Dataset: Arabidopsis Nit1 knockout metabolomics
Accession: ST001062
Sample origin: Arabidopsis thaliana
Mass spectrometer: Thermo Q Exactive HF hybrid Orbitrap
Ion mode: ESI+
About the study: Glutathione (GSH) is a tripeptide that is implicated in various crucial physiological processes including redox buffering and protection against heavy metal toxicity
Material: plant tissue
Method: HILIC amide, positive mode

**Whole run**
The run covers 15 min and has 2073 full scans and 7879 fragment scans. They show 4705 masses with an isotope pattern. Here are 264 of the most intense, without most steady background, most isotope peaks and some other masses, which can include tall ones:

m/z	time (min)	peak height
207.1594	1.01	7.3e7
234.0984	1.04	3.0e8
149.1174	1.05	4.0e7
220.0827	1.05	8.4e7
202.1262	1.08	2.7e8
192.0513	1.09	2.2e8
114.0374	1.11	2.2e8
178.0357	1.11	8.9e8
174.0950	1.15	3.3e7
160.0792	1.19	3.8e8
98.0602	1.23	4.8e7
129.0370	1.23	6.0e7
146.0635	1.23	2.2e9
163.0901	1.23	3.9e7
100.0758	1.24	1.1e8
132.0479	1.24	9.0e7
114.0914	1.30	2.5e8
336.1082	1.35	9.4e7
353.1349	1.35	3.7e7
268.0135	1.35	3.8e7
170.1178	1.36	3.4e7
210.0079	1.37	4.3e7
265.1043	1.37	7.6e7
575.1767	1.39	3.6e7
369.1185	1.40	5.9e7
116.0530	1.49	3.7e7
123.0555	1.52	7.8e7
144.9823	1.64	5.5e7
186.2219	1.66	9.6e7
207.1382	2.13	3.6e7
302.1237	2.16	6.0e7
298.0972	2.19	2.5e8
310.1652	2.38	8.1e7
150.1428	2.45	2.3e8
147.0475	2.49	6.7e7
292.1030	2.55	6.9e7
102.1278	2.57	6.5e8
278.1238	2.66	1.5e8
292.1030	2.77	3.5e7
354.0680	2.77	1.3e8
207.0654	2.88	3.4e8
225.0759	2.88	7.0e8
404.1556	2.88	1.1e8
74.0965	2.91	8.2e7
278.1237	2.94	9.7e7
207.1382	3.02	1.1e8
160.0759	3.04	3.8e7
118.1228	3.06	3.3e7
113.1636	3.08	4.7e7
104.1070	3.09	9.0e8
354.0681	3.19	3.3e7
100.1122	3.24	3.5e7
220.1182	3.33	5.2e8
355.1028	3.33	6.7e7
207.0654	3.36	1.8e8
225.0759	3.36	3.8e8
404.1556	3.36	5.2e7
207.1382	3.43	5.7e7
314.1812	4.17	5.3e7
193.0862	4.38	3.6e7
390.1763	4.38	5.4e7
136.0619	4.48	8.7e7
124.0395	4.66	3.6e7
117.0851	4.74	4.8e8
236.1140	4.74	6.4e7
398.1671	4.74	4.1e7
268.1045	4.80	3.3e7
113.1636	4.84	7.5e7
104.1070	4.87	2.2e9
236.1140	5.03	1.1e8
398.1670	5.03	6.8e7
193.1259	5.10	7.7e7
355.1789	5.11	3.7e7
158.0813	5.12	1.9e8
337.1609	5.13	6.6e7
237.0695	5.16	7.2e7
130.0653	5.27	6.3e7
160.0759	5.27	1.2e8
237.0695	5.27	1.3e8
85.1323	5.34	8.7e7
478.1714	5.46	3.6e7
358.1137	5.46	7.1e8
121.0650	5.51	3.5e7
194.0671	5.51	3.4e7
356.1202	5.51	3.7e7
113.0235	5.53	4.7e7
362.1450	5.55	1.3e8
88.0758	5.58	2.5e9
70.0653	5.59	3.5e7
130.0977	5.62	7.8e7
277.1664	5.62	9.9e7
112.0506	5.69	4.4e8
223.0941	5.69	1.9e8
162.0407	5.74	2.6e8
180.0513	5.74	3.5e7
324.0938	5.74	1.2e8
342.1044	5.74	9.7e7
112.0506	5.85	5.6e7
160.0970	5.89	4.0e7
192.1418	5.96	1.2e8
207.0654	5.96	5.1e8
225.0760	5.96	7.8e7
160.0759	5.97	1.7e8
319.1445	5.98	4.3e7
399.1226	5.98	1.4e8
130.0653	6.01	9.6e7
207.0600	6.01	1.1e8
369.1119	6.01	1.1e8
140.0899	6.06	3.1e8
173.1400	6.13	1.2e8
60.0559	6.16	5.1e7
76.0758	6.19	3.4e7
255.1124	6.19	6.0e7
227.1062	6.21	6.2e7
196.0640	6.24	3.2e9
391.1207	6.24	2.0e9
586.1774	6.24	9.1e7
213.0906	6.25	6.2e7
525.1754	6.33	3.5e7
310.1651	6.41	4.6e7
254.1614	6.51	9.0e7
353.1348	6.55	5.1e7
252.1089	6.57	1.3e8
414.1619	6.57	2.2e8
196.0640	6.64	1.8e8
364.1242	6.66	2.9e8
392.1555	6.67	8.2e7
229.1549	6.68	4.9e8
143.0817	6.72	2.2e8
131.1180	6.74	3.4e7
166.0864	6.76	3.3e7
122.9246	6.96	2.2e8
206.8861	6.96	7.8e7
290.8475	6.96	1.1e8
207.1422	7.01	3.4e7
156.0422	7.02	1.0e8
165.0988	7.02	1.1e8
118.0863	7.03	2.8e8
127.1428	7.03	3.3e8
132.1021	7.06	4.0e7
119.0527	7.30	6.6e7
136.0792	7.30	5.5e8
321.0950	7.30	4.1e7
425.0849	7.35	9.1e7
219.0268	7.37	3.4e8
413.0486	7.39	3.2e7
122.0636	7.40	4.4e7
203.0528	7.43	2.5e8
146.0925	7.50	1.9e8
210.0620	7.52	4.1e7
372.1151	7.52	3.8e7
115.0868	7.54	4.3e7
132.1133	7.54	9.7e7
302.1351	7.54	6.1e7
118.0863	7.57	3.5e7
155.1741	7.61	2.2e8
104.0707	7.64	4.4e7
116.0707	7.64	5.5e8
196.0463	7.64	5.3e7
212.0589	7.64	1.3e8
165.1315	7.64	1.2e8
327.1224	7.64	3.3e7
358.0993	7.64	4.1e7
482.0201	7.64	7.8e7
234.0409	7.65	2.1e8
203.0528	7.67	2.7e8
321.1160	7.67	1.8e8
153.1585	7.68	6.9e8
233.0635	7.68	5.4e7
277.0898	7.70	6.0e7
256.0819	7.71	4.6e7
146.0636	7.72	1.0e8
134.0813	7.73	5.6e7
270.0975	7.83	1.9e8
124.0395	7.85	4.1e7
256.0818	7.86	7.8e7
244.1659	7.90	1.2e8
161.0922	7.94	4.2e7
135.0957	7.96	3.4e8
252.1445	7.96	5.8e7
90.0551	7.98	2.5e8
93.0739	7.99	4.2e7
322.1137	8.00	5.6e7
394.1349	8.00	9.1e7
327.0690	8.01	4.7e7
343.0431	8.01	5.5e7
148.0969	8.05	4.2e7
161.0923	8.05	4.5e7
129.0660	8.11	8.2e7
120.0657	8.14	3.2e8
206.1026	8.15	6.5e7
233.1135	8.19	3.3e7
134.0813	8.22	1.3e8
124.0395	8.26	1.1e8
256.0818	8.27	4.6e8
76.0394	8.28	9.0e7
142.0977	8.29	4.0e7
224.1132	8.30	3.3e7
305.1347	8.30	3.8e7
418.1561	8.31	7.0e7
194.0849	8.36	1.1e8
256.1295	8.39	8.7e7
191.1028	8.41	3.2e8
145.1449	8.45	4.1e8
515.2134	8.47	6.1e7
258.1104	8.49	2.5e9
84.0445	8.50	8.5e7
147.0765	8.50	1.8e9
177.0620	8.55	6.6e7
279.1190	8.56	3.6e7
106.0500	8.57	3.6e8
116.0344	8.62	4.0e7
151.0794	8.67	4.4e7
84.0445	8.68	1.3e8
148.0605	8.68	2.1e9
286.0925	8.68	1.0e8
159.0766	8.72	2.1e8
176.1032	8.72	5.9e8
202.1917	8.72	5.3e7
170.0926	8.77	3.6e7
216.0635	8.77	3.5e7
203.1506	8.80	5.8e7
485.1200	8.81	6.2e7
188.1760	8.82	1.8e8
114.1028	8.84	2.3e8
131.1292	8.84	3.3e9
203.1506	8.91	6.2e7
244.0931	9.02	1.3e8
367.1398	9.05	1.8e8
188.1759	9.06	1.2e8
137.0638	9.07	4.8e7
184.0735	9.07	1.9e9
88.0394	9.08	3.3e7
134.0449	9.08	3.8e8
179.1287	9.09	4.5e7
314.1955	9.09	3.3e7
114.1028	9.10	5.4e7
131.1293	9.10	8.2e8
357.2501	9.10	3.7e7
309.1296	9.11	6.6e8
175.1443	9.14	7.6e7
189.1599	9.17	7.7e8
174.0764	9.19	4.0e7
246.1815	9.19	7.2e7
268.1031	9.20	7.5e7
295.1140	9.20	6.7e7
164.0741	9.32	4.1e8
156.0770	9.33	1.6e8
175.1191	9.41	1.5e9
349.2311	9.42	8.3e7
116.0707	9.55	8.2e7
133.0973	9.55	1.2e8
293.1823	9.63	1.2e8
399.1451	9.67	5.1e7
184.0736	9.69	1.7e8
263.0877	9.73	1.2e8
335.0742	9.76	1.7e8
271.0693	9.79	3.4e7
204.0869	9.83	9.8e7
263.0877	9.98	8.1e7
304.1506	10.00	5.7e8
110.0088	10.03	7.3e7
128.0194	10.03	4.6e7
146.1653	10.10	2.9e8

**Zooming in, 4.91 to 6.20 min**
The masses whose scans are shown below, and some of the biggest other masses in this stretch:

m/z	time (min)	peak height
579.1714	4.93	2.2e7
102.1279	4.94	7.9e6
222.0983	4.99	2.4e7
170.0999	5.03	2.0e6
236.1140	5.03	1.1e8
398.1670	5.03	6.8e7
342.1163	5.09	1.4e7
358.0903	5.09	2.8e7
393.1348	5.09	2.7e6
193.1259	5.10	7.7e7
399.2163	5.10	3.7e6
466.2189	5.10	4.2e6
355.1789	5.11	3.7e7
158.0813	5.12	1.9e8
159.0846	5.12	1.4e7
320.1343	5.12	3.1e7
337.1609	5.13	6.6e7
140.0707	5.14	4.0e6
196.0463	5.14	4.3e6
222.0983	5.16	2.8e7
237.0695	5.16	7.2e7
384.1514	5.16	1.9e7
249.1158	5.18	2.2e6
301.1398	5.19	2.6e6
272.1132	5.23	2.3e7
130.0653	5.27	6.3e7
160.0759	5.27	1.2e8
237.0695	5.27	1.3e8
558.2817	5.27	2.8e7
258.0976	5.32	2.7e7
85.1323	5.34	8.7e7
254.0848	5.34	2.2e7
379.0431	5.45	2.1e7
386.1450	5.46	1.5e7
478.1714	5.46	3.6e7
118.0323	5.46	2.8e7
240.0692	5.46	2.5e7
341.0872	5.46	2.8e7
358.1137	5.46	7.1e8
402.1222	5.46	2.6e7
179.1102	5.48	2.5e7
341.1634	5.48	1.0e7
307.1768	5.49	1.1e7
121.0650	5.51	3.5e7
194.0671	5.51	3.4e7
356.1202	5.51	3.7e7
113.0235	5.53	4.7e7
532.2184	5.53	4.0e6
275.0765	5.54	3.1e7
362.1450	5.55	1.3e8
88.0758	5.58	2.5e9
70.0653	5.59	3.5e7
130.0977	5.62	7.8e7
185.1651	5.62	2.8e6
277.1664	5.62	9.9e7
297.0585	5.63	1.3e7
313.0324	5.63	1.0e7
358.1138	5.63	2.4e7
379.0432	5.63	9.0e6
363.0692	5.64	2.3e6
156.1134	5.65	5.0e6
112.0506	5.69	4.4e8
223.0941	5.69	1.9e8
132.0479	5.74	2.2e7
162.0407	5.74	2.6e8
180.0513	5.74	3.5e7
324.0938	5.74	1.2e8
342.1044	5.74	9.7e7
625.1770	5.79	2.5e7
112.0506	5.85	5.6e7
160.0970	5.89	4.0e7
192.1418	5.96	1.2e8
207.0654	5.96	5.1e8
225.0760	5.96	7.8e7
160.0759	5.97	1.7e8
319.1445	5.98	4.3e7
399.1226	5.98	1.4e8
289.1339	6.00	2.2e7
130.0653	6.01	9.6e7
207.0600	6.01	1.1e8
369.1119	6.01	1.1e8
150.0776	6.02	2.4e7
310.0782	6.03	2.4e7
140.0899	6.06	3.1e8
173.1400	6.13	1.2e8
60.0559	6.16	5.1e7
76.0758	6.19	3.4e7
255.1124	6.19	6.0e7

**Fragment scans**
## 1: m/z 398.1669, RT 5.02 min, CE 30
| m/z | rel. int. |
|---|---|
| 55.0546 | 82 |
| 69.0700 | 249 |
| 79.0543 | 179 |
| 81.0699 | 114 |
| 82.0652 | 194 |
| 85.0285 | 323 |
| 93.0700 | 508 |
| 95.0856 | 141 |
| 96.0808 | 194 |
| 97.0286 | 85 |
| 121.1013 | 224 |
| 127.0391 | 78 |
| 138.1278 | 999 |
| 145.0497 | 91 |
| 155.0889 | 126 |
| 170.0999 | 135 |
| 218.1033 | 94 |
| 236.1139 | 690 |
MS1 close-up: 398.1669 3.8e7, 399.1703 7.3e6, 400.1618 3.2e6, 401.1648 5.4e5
[M+H]+ of C16H31NO6S2; a weak lead is 8-methylthiooctylglucosinolate, CSCCCCCCCCC(=NO)SC1OC(CO)C(O)C(O)C1O or something close to it.
Assigned peaks: m/z 55.0546 C4H7+; m/z 69.0700 C5H9+; m/z 79.0543 C6H7+; m/z 81.0699 C6H9+; m/z 82.0652 C5H8N+; m/z 85.0285 C4H5O2+; m/z 93.0700 C7H9+; m/z 95.0856 C7H11+; m/z 96.0808 C6H10N+; m/z 97.0286 C5H5O2+; m/z 121.1013 C9H13+; m/z 127.0391 C6H7O3+; m/z 138.1278 C9H16N+; m/z 145.0497 C6H9O4+; m/z 155.0889 C9H15S+; m/z 170.0999 C9H16NS+; m/z 218.1033 C10H20NS2+; m/z 236.1139 C10H22NOS2+
Candidates for C16H31NO6S2 [M+H]+, with the chance of each: 8-methylthiooctylglucosinolate, CSCCCCCCCCC(=NO)SC1OC(CO)C(O)C(O)C1O, p=0.32; other, p=0.68

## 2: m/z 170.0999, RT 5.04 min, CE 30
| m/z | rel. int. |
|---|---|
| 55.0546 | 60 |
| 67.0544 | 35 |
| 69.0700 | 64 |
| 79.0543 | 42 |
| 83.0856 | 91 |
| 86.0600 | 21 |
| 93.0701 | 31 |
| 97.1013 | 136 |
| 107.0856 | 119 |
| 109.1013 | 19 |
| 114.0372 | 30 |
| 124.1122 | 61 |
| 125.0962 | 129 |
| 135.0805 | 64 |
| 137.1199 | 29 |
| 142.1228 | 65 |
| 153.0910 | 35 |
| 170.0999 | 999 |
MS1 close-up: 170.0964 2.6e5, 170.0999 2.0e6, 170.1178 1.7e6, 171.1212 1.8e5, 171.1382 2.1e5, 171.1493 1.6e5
Appears at about the same time as scan 1, whose fragments include this mass, so it may be a piece formed before the scan. From this scan alone: Likely formula C9H15NS ([M+H]+, ion C9H16NS+).
Assigned peaks: m/z 55.0546 C4H7+; m/z 67.0544 C5H7+; m/z 69.0700 C5H9+; m/z 79.0543 C6H7+ (C3H9NS lost); m/z 83.0856 C6H11+ (C3H5NS lost); m/z 93.0701 C7H9+ (C2H7NS lost); m/z 97.1013 C7H13+ (C2H3NS lost); m/z 107.0856 C8H11+ (CH5NS lost); m/z 109.1013 C8H13+ (CH3NS lost); m/z 114.0372 C5H8NS+ (C4H8 lost); m/z 124.1122 C8H14N+ (CH2S lost); m/z 170.0999 C9H16NS+ (precursor)

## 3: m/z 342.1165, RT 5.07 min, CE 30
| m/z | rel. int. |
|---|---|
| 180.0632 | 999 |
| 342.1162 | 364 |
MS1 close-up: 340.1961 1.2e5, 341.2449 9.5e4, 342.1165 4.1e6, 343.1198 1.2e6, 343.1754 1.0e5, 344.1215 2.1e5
Best ion formula, uncertain: C13H21NNaO8+.
Assigned peaks: m/z 180.0632 C7H11NNaO3+; m/z 342.1162 C13H21NNaO8+ (precursor)

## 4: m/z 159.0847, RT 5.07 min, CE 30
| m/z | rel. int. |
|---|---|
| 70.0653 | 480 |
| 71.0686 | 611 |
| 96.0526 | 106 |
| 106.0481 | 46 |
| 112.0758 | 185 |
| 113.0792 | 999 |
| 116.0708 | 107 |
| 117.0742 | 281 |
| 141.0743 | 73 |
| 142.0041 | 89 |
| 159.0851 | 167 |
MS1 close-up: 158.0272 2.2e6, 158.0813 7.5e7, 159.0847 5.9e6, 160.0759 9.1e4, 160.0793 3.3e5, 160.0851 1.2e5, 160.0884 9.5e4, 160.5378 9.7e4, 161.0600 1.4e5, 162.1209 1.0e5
Losses from the precursor: C2H2O to 117.0742, CH2O2 to 113.0792.

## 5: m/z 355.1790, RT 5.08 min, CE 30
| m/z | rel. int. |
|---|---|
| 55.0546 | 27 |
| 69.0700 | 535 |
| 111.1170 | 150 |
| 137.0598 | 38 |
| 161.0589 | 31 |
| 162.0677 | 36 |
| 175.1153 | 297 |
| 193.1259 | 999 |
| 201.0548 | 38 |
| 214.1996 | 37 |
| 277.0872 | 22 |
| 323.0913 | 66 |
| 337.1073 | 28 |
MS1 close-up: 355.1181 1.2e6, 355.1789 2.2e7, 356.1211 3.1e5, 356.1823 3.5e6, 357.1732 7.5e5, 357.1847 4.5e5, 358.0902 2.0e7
Likely formula C15H30O7S ([M+H]+, ion C15H31O7S+).
Assigned peaks: m/z 69.0700 C5H9+; m/z 111.1170 C8H15+; m/z 175.1153 C9H19OS+; m/z 193.1259 C9H21O2S+
Candidates for C15H30O7S [M+H]+, with the chance of each: C[S+]([O-])CCCCCCCCOC1OC(CO)C(O)C(O)C1O (in silico), p=0.18; other, p=0.82

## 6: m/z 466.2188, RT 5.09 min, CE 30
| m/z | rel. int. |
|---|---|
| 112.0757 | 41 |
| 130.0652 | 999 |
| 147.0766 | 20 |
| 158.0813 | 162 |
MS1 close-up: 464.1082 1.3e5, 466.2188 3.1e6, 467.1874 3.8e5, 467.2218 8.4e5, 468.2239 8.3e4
Candidate ion formulas, none certain: C22H32N3O8+, score 0.86. The first would be C22H31N3O8 as [M+H]+. Assuming C22H32N3O8+: peaks explained: 158.0813 C7H12NO3+, 130.0652 C9H8N+, 112.0757 C6H10NO+.

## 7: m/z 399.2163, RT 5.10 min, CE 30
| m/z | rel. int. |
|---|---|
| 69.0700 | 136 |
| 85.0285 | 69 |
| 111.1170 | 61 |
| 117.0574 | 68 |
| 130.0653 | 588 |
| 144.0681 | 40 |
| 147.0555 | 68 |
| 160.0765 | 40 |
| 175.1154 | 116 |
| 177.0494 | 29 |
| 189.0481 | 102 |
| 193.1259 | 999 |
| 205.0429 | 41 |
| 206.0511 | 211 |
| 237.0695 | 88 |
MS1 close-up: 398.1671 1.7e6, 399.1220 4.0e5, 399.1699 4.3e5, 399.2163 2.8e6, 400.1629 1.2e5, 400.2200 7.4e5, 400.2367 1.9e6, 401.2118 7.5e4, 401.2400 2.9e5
Small ions: 130.0653 C9H8N+, 111.1170 C8H15+, 85.0285 C4H5O2+, 69.0700 C5H9+.

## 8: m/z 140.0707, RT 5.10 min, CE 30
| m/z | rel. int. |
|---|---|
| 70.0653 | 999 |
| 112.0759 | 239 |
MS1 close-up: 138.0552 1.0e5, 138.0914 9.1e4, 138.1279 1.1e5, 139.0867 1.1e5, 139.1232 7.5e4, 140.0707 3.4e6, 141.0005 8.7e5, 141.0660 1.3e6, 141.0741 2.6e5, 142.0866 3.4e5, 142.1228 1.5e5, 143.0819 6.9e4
Likely N-acetylproline, CC(=O)N1CCCC1C(=O)O (C7H11NO3, [M+H-H2O]+). Class: Carboxylic acids and derivatives.
Assigned peaks: m/z 70.0653 C4H8N+ pyrrolinium (proline/pyrrolidine immonium); m/z 112.0759 C6H10NO+ (CO lost)
Candidates for C7H11NO3 [M+H-H2O]+, with the chance of each: N-acetylproline, CC(=O)N1CCCC1C(=O)O, p=0.80; other, p=0.20

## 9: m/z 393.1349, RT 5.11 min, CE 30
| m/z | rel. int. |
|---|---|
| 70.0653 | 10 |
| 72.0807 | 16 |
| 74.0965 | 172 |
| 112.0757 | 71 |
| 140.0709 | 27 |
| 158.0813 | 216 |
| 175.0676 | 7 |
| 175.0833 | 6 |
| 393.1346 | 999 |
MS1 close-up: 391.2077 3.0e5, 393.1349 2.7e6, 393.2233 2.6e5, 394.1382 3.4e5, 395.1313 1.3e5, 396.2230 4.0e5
Elutes with scan 5, and together they fit one molecule, C15H30O7S, as [M+H]+ there and [M+K]+ here. So this ion is probably C15H30KO7S+.

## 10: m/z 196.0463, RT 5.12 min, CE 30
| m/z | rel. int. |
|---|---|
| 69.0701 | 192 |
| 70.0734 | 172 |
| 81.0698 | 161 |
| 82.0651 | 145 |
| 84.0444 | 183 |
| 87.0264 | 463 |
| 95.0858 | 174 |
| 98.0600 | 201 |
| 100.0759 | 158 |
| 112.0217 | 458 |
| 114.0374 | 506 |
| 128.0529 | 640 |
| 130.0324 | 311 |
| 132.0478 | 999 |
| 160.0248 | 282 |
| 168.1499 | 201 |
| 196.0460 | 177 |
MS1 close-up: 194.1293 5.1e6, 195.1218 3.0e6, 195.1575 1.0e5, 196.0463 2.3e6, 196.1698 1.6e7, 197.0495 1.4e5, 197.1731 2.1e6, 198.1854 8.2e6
Best ion formula, uncertain: C6H14NO2S2+. The spectrum may be mixed.
Assigned peaks: m/z 69.0701 C5H9+; m/z 81.0698 C6H9+; m/z 82.0651 C5H8N+; m/z 84.0444 C4H6NO+; m/z 87.0264 C4H7S+; m/z 98.0600 C5H8NO+; m/z 100.0759 C5H10NO+ (CH4OS2 lost); m/z 112.0217 C5H6NS+; m/z 114.0374 C5H8NS+; m/z 128.0529 C6H10NS+; m/z 130.0324 C5H8NOS+; m/z 132.0478 C5H10NOS+ (CH4OS lost); m/z 160.0248 C6H10NS2+ (2 H2O lost); m/z 196.0460 C6H14NO2S2+ (precursor)

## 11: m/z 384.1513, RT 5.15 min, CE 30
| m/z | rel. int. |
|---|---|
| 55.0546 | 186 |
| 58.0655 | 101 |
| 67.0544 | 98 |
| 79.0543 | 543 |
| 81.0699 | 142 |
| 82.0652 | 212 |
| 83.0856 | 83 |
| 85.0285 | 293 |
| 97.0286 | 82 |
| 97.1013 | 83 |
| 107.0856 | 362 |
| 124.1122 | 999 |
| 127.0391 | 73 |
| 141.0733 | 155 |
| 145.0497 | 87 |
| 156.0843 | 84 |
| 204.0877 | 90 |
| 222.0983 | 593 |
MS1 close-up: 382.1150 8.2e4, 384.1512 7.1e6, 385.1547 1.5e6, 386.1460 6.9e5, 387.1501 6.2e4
[M+H]+ of C15H29NO6S2; best candidate, uncertain: CSCCCCCCCC(=NO)SC1OC(CO)C(O)C(O)C1O.
Assigned peaks: m/z 55.0546 C4H7+; m/z 58.0655 C3H8N+; m/z 67.0544 C5H7+; m/z 79.0543 C6H7+; m/z 81.0699 C6H9+; m/z 82.0652 C5H8N+; m/z 83.0856 C6H11+; m/z 85.0285 C4H5O2+; m/z 97.0286 C5H5O2+; m/z 97.1013 C7H13+; m/z 107.0856 C8H11+; m/z 124.1122 C8H14N+; m/z 127.0391 C6H7O3+; m/z 141.0733 C8H13S+; m/z 145.0497 C6H9O4+; m/z 156.0843 C8H14NS+; m/z 204.0877 C9H18NS2+; m/z 222.0983 C9H20NOS2+
Candidates for C15H29NO6S2 [M+H]+, with the chance of each: CSCCCCCCCC(=NO)SC1OC(CO)C(O)C(O)C1O, p=0.50; other, p=0.50

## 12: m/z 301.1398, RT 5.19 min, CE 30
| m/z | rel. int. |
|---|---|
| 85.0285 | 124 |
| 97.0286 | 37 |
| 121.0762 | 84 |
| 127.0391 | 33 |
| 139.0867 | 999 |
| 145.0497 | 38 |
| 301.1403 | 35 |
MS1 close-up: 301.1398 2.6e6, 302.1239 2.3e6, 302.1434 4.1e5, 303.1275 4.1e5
Likely formula C13H20N2O6 ([M+H]+, ion C13H21N2O6+).
Assigned peaks: m/z 85.0285 C4H5O2+; m/z 121.0762 C7H9N2+; m/z 139.0867 C7H11N2O+; m/z 301.1403 C13H21N2O6+ (precursor)

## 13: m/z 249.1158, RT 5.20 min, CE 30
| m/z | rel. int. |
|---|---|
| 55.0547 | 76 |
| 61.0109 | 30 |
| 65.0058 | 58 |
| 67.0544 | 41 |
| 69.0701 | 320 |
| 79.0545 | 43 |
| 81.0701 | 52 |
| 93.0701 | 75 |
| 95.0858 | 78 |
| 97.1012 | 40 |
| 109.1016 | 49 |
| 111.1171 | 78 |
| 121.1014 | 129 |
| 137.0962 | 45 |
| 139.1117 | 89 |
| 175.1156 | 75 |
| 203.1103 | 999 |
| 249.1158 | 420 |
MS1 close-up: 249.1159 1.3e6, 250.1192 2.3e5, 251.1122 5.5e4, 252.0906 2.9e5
Likely formula C11H20O4S ([M+H]+, ion C11H21O4S+).
Assigned peaks: m/z 55.0547 C4H7+; m/z 65.0058 CH5OS+; m/z 67.0544 C5H7+; m/z 69.0701 C5H9+; m/z 79.0545 C6H7+; m/z 81.0701 C6H9+; m/z 93.0701 C7H9+; m/z 95.0858 C7H11+; m/z 109.1016 C8H13+; m/z 111.1171 C8H15+; m/z 121.1014 C9H13+; m/z 137.0962 C9H13O+; m/z 139.1117 C9H15O+; m/z 175.1156 C9H19OS+ (C2H2O3 lost); m/z 203.1103 C10H19O2S+ (CH2O2 lost); m/z 249.1158 C11H21O4S+ (precursor)

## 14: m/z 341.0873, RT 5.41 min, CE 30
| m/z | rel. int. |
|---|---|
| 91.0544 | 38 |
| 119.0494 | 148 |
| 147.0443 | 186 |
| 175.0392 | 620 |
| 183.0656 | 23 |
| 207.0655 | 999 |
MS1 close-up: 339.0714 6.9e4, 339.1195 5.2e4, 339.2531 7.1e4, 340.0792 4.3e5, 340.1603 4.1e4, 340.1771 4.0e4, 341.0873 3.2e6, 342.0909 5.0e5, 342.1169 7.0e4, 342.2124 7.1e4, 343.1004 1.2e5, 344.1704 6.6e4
Sinapoyl malate, C15H16O9, [M+H]+, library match (level 2). SMILES COc1cc(C=CC(=O)OC(CC(=O)O)C(=O)O)cc(OC)c1O.
Assigned peaks: m/z 91.0544 C7H7+ benzyl/tropylium; m/z 119.0494 C8H7O+; m/z 147.0443 C9H7O2+ coumaroyl acylium; m/z 175.0392 C10H7O3+; m/z 207.0655 C11H11O4+

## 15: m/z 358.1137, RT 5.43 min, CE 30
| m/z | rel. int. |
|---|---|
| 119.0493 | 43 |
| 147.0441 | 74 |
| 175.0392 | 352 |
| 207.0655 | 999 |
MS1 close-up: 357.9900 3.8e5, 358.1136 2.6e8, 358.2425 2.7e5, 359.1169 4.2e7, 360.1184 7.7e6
Comes out with scan 14, and the two masses fit one molecule, C15H16O9, as [M+H]+ there and [M+NH4]+ here. [M+NH4]+ of C15H16O9; best candidate, uncertain: Sinapoyl malate, COc1cc(C=CC(=O)OC(CC(=O)O)C(=O)O)cc(OC)c1O. Class: Cinnamic acids and derivatives.
Assigned peaks: m/z 119.0493 C8H7O+; m/z 147.0441 C9H7O2+; m/z 175.0392 C10H7O3+; m/z 207.0655 C11H11O4+
Candidates for C15H16O9 [M+NH4]+, with the chance of each: Sinapoyl malate, COc1cc(C=CC(=O)OC(CC(=O)O)C(=O)O)cc(OC)c1O, p=0.55; other, p=0.45

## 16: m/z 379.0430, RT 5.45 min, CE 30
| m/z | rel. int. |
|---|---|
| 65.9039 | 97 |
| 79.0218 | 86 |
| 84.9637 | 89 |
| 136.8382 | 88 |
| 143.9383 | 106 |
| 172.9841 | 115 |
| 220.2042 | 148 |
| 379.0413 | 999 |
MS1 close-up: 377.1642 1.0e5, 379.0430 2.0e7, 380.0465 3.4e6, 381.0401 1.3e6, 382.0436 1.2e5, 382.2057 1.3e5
Appears at about the same time as scan 14, and the two masses fit one molecule, C15H16O9, as [M+H]+ there and [M+K]+ here. So this ion is probably C15H16KO9+.

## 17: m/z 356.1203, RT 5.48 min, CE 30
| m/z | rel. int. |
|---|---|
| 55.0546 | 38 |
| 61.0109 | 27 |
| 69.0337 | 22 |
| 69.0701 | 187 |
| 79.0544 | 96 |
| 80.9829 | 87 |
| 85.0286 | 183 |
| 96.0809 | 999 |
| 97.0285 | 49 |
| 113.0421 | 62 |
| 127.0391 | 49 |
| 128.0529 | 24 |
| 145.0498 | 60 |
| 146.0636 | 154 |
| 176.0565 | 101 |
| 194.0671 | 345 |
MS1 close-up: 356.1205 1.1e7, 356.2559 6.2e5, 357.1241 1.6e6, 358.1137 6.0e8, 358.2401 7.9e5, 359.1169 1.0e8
Likely 5-Methylthiopentyldesulfoglucosinolate, CSCCCCCC(=NO)SC1OC(CO)C(O)C(O)C1O (C13H25NO6S2, [M+H]+). Class: Organooxygen compounds.
Assigned peaks: m/z 69.0701 C5H9+; m/z 79.0544 C6H7+; m/z 85.0286 C4H5O2+; m/z 96.0809 C6H10N+; m/z 97.0285 C5H5O2+; m/z 113.0421 C6H9S+; m/z 127.0391 C6H7O3+; m/z 145.0498 C6H9O4+; m/z 146.0636 C6H12NOS+; m/z 176.0565 C7H14NS2+; m/z 194.0671 C7H16NOS2+
Candidates for C13H25NO6S2 [M+H]+, with the chance of each: 5-Methylthiopentyldesulfoglucosinolate, CSCCCCCC(=NO)SC1OC(CO)C(O)C(O)C1O, p=0.70; C[S+]([O-])CCCCCC(=N)SC1OC(CO)C(O)C(O)C1O, p=0.04; other, p=0.26

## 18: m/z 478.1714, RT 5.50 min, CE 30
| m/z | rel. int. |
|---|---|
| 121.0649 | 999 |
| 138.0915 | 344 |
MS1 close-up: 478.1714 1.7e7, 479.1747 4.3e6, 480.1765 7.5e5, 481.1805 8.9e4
Best ion formula, uncertain: C23H28NO10+.
Assigned peaks: m/z 121.0649 C8H9O+; m/z 138.0915 C8H12NO+

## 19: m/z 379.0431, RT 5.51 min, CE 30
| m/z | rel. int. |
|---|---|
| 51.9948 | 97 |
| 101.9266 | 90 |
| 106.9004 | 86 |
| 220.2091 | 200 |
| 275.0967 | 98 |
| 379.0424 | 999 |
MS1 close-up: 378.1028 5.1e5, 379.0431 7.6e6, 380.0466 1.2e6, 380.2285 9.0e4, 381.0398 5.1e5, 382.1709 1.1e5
Appears at about the same time as scan 14, and the two masses fit one molecule, C15H16O9, as [M+H]+ there and [M+K]+ here. That would make the ion C15H16KO9+.

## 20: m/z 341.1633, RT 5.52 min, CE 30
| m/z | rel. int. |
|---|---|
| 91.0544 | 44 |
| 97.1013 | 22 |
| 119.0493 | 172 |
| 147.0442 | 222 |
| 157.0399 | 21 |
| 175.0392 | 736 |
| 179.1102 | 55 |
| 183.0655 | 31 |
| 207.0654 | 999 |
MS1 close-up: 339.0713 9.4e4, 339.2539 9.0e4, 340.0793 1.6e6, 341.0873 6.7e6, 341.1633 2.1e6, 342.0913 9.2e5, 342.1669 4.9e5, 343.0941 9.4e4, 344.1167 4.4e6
Candidate ion formulas, none certain: C16H26N2O4P+, score 0.13. The spectrum may be mixed.

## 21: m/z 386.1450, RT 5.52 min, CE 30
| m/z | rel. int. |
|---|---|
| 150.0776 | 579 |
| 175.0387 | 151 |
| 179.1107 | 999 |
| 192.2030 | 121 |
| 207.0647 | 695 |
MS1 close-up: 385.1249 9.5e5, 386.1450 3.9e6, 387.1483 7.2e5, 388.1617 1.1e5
The ion is C17H24NO9+. This scan alone may not settle the call.

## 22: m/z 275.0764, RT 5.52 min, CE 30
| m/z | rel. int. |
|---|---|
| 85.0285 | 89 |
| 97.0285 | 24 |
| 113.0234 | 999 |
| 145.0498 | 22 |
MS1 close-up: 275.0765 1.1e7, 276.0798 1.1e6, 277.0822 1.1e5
[M+H]+ of C11H14O8; a weak lead is Erigeroside, O=c1ccocc1OC1OC(CO)C(O)C(O)C1O or something close to it. Class: Organooxygen compounds.
Assigned peaks: m/z 85.0285 C4H5O2+; m/z 113.0234 C5H5O3+

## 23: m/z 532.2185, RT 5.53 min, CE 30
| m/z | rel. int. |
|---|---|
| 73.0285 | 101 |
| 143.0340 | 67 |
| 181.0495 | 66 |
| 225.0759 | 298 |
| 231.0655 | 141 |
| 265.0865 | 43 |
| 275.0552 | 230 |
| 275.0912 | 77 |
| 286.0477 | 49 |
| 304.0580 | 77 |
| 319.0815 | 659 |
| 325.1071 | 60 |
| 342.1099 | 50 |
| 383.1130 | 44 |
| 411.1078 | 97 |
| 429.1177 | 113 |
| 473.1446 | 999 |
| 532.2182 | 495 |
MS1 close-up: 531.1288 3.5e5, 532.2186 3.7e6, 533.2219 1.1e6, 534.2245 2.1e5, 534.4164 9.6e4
Best ion formula, uncertain: C27H34NO10+.
Assigned peaks: m/z 73.0285 C3H5O2+; m/z 143.0340 C6H7O4+; m/z 181.0495 C9H9O4+; m/z 225.0759 C11H13O5+; m/z 231.0655 C13H11O4+; m/z 265.0865 C17H13O3+; m/z 275.0552 C14H11O6+; m/z 275.0912 C15H15O5+; m/z 319.0815 C16H15O7+; m/z 325.1071 C19H17O5+; m/z 383.1130 C21H19O7+; m/z 429.1177 C22H21O9+; m/z 473.1446 C24H25O10+ (C3H9N lost); m/z 532.2182 C27H34NO10+ (precursor)

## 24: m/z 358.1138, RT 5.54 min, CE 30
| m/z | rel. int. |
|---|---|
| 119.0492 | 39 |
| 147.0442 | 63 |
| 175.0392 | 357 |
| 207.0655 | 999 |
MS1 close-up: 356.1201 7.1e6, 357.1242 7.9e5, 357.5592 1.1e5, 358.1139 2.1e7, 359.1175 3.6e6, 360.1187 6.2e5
Comes out with scan 14, and the two masses fit one molecule, C15H16O9, as [M+H]+ there and [M+NH4]+ here. [M+NH4]+ of C15H16O9; best candidate, uncertain: Sinapoyl malate, COc1cc(C=CC(=O)OC(CC(=O)O)C(=O)O)cc(OC)c1O. Class: Cinnamic acids and derivatives.
Assigned peaks: m/z 147.0442 C9H7O2+; m/z 175.0392 C10H7O3+; m/z 207.0655 C11H11O4+
Candidates for C15H16O9 [M+NH4]+, with the chance of each: Sinapoyl malate, COc1cc(C=CC(=O)OC(CC(=O)O)C(=O)O)cc(OC)c1O, p=0.55; other, p=0.45

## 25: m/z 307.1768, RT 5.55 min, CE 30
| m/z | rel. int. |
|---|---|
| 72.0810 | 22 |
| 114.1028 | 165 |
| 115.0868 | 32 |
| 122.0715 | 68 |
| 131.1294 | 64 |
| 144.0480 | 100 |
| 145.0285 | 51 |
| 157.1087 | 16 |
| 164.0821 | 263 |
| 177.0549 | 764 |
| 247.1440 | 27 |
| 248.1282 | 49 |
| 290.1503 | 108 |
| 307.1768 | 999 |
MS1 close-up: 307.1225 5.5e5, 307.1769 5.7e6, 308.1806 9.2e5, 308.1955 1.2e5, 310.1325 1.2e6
[M+H]+ of C15H22N4O3; best candidate, uncertain: Feruloyl agmatine, COc1cc(C=CC(=O)NCCCCNC(=N)N)ccc1O. Class: Cinnamic acids and derivatives.
Assigned peaks: m/z 114.1028 C5H12N3+; m/z 115.0868 C5H11N2O+; m/z 122.0715 C6H8N3+; m/z 131.1294 C5H15N4+; m/z 145.0285 C9H5O2+; m/z 164.0821 C8H10N3O+; m/z 177.0549 C10H9O3+; m/z 248.1282 C14H18NO3+ (CH5N3 lost); m/z 290.1503 C15H20N3O3+ (NH3 lost); m/z 307.1768 C15H23N4O3+ (precursor)
Candidates for C15H22N4O3 [M+H]+, with the chance of each: Feruloyl agmatine, COc1cc(C=CC(=O)NCCCCNC(=N)N)ccc1O, p=0.57; COc1cc(C=CC(=O)NC(N)=NCCCCN)ccc1O, p=0.03; other, p=0.40

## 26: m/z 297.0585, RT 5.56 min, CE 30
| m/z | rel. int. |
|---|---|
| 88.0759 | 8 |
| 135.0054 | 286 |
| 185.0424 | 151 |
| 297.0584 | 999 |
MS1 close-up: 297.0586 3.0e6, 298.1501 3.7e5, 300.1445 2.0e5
Likely formula C11H14O8 ([M+Na]+, ion C11H14NaO8+).
Assigned peaks: m/z 135.0054 C5H4NaO3+; m/z 185.0424 C6H10NaO5+; m/z 297.0584 C11H14NaO8+ (precursor)
Candidates for C11H14O8 [M+Na]+, with the chance of each: Erigeroside, O=c1ccocc1OC1OC(CO)C(O)C(O)C1O, p=0.41; other, p=0.59

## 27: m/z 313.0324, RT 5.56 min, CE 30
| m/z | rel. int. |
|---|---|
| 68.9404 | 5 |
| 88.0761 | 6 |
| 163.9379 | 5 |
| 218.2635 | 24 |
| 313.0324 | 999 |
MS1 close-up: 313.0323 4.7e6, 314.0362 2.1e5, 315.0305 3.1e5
Comes out with scan 26, and together they fit one molecule, C11H14O8, as [M+Na]+ there and [M+K]+ here. The ion is then C11H14KO8+.

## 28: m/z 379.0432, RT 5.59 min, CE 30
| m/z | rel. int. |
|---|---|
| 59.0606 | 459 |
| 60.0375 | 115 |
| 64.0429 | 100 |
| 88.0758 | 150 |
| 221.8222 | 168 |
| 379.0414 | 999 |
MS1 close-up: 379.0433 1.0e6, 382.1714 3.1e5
The ion is C15H16KO9+. This ion alone may not settle the call.

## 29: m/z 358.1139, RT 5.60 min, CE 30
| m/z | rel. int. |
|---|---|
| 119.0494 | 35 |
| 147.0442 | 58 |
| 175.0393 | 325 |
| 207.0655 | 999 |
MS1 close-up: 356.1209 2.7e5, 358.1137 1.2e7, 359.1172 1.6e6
Appears at about the same time as scan 28, and the two masses fit one molecule, C15H16O9, as [M+K]+ there and [M+NH4]+ here. [M+NH4]+ of C15H16O9; best candidate, uncertain: Sinapoyl malate, COc1cc(C=CC(=O)OC(CC(=O)O)C(=O)O)cc(OC)c1O. Class: Cinnamic acids and derivatives.
Assigned peaks: m/z 147.0442 C9H7O2+; m/z 175.0393 C10H7O3+; m/z 207.0655 C11H11O4+
Candidates for C15H16O9 [M+NH4]+, with the chance of each: Sinapoyl malate, COc1cc(C=CC(=O)OC(CC(=O)O)C(=O)O)cc(OC)c1O, p=0.55; other, p=0.45

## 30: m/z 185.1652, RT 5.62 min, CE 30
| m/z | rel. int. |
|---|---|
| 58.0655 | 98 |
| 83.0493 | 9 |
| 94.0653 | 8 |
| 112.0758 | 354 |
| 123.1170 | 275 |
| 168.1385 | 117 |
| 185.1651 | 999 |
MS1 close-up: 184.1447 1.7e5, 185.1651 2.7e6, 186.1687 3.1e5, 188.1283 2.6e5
The ion is C10H21N2O+.
Assigned peaks: m/z 58.0655 C3H8N+; m/z 112.0758 C6H10NO+ (C4H11N lost); m/z 123.1170 C9H15+ (CH6N2O lost); m/z 168.1385 C10H18NO+ (NH3 lost); m/z 185.1651 C10H21N2O+ (precursor)

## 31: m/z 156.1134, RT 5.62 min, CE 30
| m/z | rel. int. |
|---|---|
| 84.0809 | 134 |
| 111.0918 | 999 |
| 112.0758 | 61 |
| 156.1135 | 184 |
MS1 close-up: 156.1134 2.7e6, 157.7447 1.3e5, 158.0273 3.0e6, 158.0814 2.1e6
Likely formula C7H13N3O ([M+H]+, ion C7H14N3O+). Class: Carboxylic acids and derivatives.
Assigned peaks: m/z 84.0809 C5H10N+ (C2H4N2O lost); m/z 111.0918 C6H11N2+ (CH3NO lost); m/z 112.0758 C6H10NO+ (CH4N2 lost); m/z 156.1135 C7H14N3O+ (precursor)

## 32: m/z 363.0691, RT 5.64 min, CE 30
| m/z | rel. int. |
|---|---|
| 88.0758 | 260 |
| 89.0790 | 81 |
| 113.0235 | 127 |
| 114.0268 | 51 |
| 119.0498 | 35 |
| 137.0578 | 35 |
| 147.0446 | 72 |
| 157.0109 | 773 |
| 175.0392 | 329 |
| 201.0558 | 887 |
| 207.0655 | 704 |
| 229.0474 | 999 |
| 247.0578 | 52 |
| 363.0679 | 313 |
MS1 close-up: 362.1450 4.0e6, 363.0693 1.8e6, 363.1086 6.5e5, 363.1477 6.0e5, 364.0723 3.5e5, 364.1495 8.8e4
Comes out with scan 29, and together they fit one molecule, C15H16O9, as [M+NH4]+ there and [M+Na]+ here. Likely Sinapoyl malate, COc1cc(C=CC(=O)OC(CC(=O)O)C(=O)O)cc(OC)c1O (C15H16O9, [M+Na]+). Class: Cinnamic acids and derivatives.
Assigned peaks: m/z 113.0235 C5H5O3+; m/z 147.0446 C9H7O2+ coumaroyl acylium; m/z 157.0109 C4H6NaO5+; m/z 175.0392 C10H7O3+; m/z 201.0558 C12H9O3+; m/z 207.0655 C11H11O4+; m/z 229.0474 C11H10NaO4+; m/z 247.0578 C11H12NaO5+; m/z 363.0679 C15H16NaO9+ (precursor)
Candidates for C15H16O9 [M+Na]+, with the chance of each: Sinapoyl malate, COc1cc(C=CC(=O)OC(CC(=O)O)C(=O)O)cc(OC)c1O, p=0.80; other, p=0.20

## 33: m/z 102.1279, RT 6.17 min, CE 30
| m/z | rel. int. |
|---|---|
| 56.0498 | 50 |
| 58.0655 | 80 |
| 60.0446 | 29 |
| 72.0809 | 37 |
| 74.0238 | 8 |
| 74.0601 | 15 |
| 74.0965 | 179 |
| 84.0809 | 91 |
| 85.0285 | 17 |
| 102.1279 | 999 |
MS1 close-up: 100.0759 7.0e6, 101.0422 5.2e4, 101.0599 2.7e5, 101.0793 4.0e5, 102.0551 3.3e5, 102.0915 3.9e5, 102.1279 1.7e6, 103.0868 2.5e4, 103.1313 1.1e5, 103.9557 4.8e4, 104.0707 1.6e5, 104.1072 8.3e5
[M+H]+ of C6H15N; best candidate, uncertain: Triethylamine, CCN(CC)CC. Class: Organonitrogen compounds.
Assigned peaks: m/z 58.0655 C3H8N+ (C3H8 lost); m/z 72.0809 C4H10N+ (C2H6 lost); m/z 74.0965 C4H12N+ (C2H4 lost); m/z 102.1279 C6H16N+ (precursor)
Candidates for C6H15N [M+H]+, with the chance of each: Triethylamine, CCN(CC)CC, p=0.52; other, p=0.48

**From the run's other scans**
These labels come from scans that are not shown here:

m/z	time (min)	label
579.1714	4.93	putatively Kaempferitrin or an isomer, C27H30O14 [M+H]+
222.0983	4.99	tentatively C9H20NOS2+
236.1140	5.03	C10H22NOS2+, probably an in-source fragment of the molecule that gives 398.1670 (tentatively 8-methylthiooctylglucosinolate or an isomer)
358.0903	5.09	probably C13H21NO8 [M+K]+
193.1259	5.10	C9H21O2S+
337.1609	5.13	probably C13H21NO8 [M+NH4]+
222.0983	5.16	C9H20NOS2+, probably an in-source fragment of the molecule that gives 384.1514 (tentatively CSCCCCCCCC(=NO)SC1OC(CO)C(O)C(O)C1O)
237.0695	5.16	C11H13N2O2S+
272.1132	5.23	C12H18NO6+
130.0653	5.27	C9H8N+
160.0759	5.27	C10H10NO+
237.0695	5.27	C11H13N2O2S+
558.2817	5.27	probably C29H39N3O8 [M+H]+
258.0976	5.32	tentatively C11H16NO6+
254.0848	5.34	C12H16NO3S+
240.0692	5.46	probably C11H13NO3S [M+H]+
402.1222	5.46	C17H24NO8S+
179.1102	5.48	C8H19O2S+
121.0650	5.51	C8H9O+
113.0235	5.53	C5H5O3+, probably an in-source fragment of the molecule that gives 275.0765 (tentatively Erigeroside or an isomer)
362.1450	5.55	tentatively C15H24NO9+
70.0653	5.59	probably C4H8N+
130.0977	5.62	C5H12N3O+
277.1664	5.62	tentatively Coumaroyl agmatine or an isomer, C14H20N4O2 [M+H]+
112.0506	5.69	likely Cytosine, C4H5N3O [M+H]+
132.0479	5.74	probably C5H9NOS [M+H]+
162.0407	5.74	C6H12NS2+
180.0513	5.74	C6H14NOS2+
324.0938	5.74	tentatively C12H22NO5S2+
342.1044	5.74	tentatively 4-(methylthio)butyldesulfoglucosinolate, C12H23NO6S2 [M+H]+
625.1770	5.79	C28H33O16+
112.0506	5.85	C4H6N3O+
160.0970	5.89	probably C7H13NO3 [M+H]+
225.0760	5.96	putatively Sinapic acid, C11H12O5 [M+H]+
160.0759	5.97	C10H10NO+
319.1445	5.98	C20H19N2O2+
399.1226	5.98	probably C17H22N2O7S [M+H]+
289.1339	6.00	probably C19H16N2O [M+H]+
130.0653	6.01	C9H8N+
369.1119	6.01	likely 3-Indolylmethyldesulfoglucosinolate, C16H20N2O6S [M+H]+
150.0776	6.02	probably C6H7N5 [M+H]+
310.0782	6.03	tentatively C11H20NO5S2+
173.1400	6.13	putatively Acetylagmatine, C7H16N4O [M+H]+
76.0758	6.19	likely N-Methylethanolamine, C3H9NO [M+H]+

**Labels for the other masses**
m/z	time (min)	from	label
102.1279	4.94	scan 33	tentatively Triethylamine, C6H15N [M+H]+, usually a lab contaminant
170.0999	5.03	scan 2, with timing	C9H16NS+, probably an in-source fragment of the molecule that gives 398.1670 (tentatively 8-methylthiooctylglucosinolate or an isomer)
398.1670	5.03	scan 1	tentatively 8-methylthiooctylglucosinolate or an isomer, C16H31NO6S2 [M+H]+
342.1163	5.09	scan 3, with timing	probably [M+Na]+ of the molecule that gives 358.0903 (C13H21NO8)
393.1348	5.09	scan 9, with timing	probably [M+K]+ of the molecule that gives 355.1789 (C15H30O7S)
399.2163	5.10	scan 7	unassigned
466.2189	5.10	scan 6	unassigned
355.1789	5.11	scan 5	probably C15H30O7S [M+H]+
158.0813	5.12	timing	probably [M+H]+ of the molecule that gives 140.0707 (likely N-acetylproline)
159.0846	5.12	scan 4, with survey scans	probably an isotope peak of 158.0813
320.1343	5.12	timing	probably [M+H]+ of the molecule that gives 337.1609 (C13H21NO8)
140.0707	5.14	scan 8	likely N-acetylproline, C7H11NO3 [M+H-H2O]+
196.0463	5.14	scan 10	tentatively C6H14NO2S2+ (the spectrum may be mixed)
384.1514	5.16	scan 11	tentatively CSCCCCCCCC(=NO)SC1OC(CO)C(O)C(O)C1O, C15H29NO6S2 [M+H]+
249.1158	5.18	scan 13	probably C11H20O4S [M+H]+
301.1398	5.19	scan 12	probably C13H20N2O6 [M+H]+
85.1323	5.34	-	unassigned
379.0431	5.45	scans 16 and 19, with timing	probably [M+K]+ of the molecule that gives 341.0872 (putatively Sinapoyl malate)
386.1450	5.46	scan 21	probably C17H24NO9+
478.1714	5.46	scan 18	tentatively C23H28NO10+
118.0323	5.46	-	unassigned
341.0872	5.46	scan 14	putatively Sinapoyl malate, C15H16O9 [M+H]+
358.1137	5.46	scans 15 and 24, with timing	probably [M+NH4]+ of the molecule that gives 341.0872 (putatively Sinapoyl malate)
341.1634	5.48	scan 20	unassigned
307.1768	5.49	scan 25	tentatively Feruloyl agmatine, C15H22N4O3 [M+H]+
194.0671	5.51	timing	probably an in-source fragment of the molecule that gives 356.1202 (likely 5-Methylthiopentyldesulfoglucosinolate)
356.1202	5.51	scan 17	likely 5-Methylthiopentyldesulfoglucosinolate, C13H25NO6S2 [M+H]+
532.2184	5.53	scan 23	tentatively C27H34NO10+
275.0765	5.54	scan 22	tentatively Erigeroside or an isomer, C11H14O8 [M+H]+
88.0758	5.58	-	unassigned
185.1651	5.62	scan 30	C10H21N2O+
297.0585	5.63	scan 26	probably C11H14O8 [M+Na]+
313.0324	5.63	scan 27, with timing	probably [M+K]+ of the molecule that gives 297.0585 (C11H14O8)
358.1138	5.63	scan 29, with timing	probably [M+NH4]+ of the molecule that gives 363.0692 (likely Sinapoyl malate)
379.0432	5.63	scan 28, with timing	probably [M+K]+ of the molecule that gives 363.0692 (likely Sinapoyl malate)
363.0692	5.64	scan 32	likely Sinapoyl malate, C15H16O9 [M+Na]+
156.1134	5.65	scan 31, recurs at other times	probably C7H13N3O [M+H]+ (perhaps background, or a peak's tail)
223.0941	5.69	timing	probably [2M+H]+ of the molecule that gives 112.0506 (likely Cytosine)
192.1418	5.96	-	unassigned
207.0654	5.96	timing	probably [M+H-H2O]+ of the molecule that gives 225.0760 (putatively Sinapic acid)
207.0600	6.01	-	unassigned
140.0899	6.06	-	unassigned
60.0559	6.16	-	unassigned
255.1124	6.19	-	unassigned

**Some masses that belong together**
- At 5.03 min, 3 masses probably come from one molecule, tentatively 8-methylthiooctylglucosinolate or an isomer (C16H31NO6S2): 398.1670 [M+H]+, 170.0999 fragment and 236.1140 fragment.
- At 5.09 min, 2 masses probably come from one molecule, C13H21NO8: 358.0903 [M+K]+ and 342.1163 [M+Na]+.
- At 5.11 min, 2 masses probably come from one molecule, C15H30O7S: 355.1789 [M+H]+ and 393.1348 [M+K]+.
- At 5.13 min, 2 masses probably come from one molecule, C13H21NO8: 337.1609 [M+NH4]+ and 320.1343 [M+H]+.
- At 5.14 min, 2 masses probably come from one molecule, likely N-acetylproline (C7H11NO3): 140.0707 [M+H-H2O]+ and 158.0813 [M+H]+.
- At 5.16 min, 2 masses probably come from one molecule, tentatively CSCCCCCCCC(=NO)SC1OC(CO)C(O)C(O)C1O (C15H29NO6S2): 384.1514 [M+H]+ and 222.0983 fragment.
- At 5.46 min, 3 masses probably come from one molecule, putatively Sinapoyl malate (C15H16O9): 341.0872 [M+H]+, 358.1137 [M+NH4]+ and 379.0431 [M+K]+.
- At 5.51 min, 2 masses probably come from one molecule, likely 5-Methylthiopentyldesulfoglucosinolate (C13H25NO6S2): 356.1202 [M+H]+ and 194.0671 fragment.
- At 5.54 min, 2 masses probably come from one molecule, tentatively Erigeroside or an isomer (C11H14O8): 275.0765 [M+H]+ and 113.0235 fragment.
- At 5.63 min, 2 masses probably come from one molecule, C11H14O8: 297.0585 [M+Na]+ and 313.0324 [M+K]+.
- At 5.64 min, 3 masses probably come from one molecule, likely Sinapoyl malate (C15H16O9): 363.0692 [M+Na]+, 358.1138 [M+NH4]+ and 379.0432 [M+K]+.
- At 5.69 min, 2 masses probably come from one molecule, likely Cytosine (C4H5N3O): 112.0506 [M+H]+ and 223.0941 [2M+H]+.
- At 5.96 min, 2 masses probably come from one molecule, putatively Sinapic acid (C11H12O5): 225.0760 [M+H]+ and 207.0654 [M+H-H2O]+.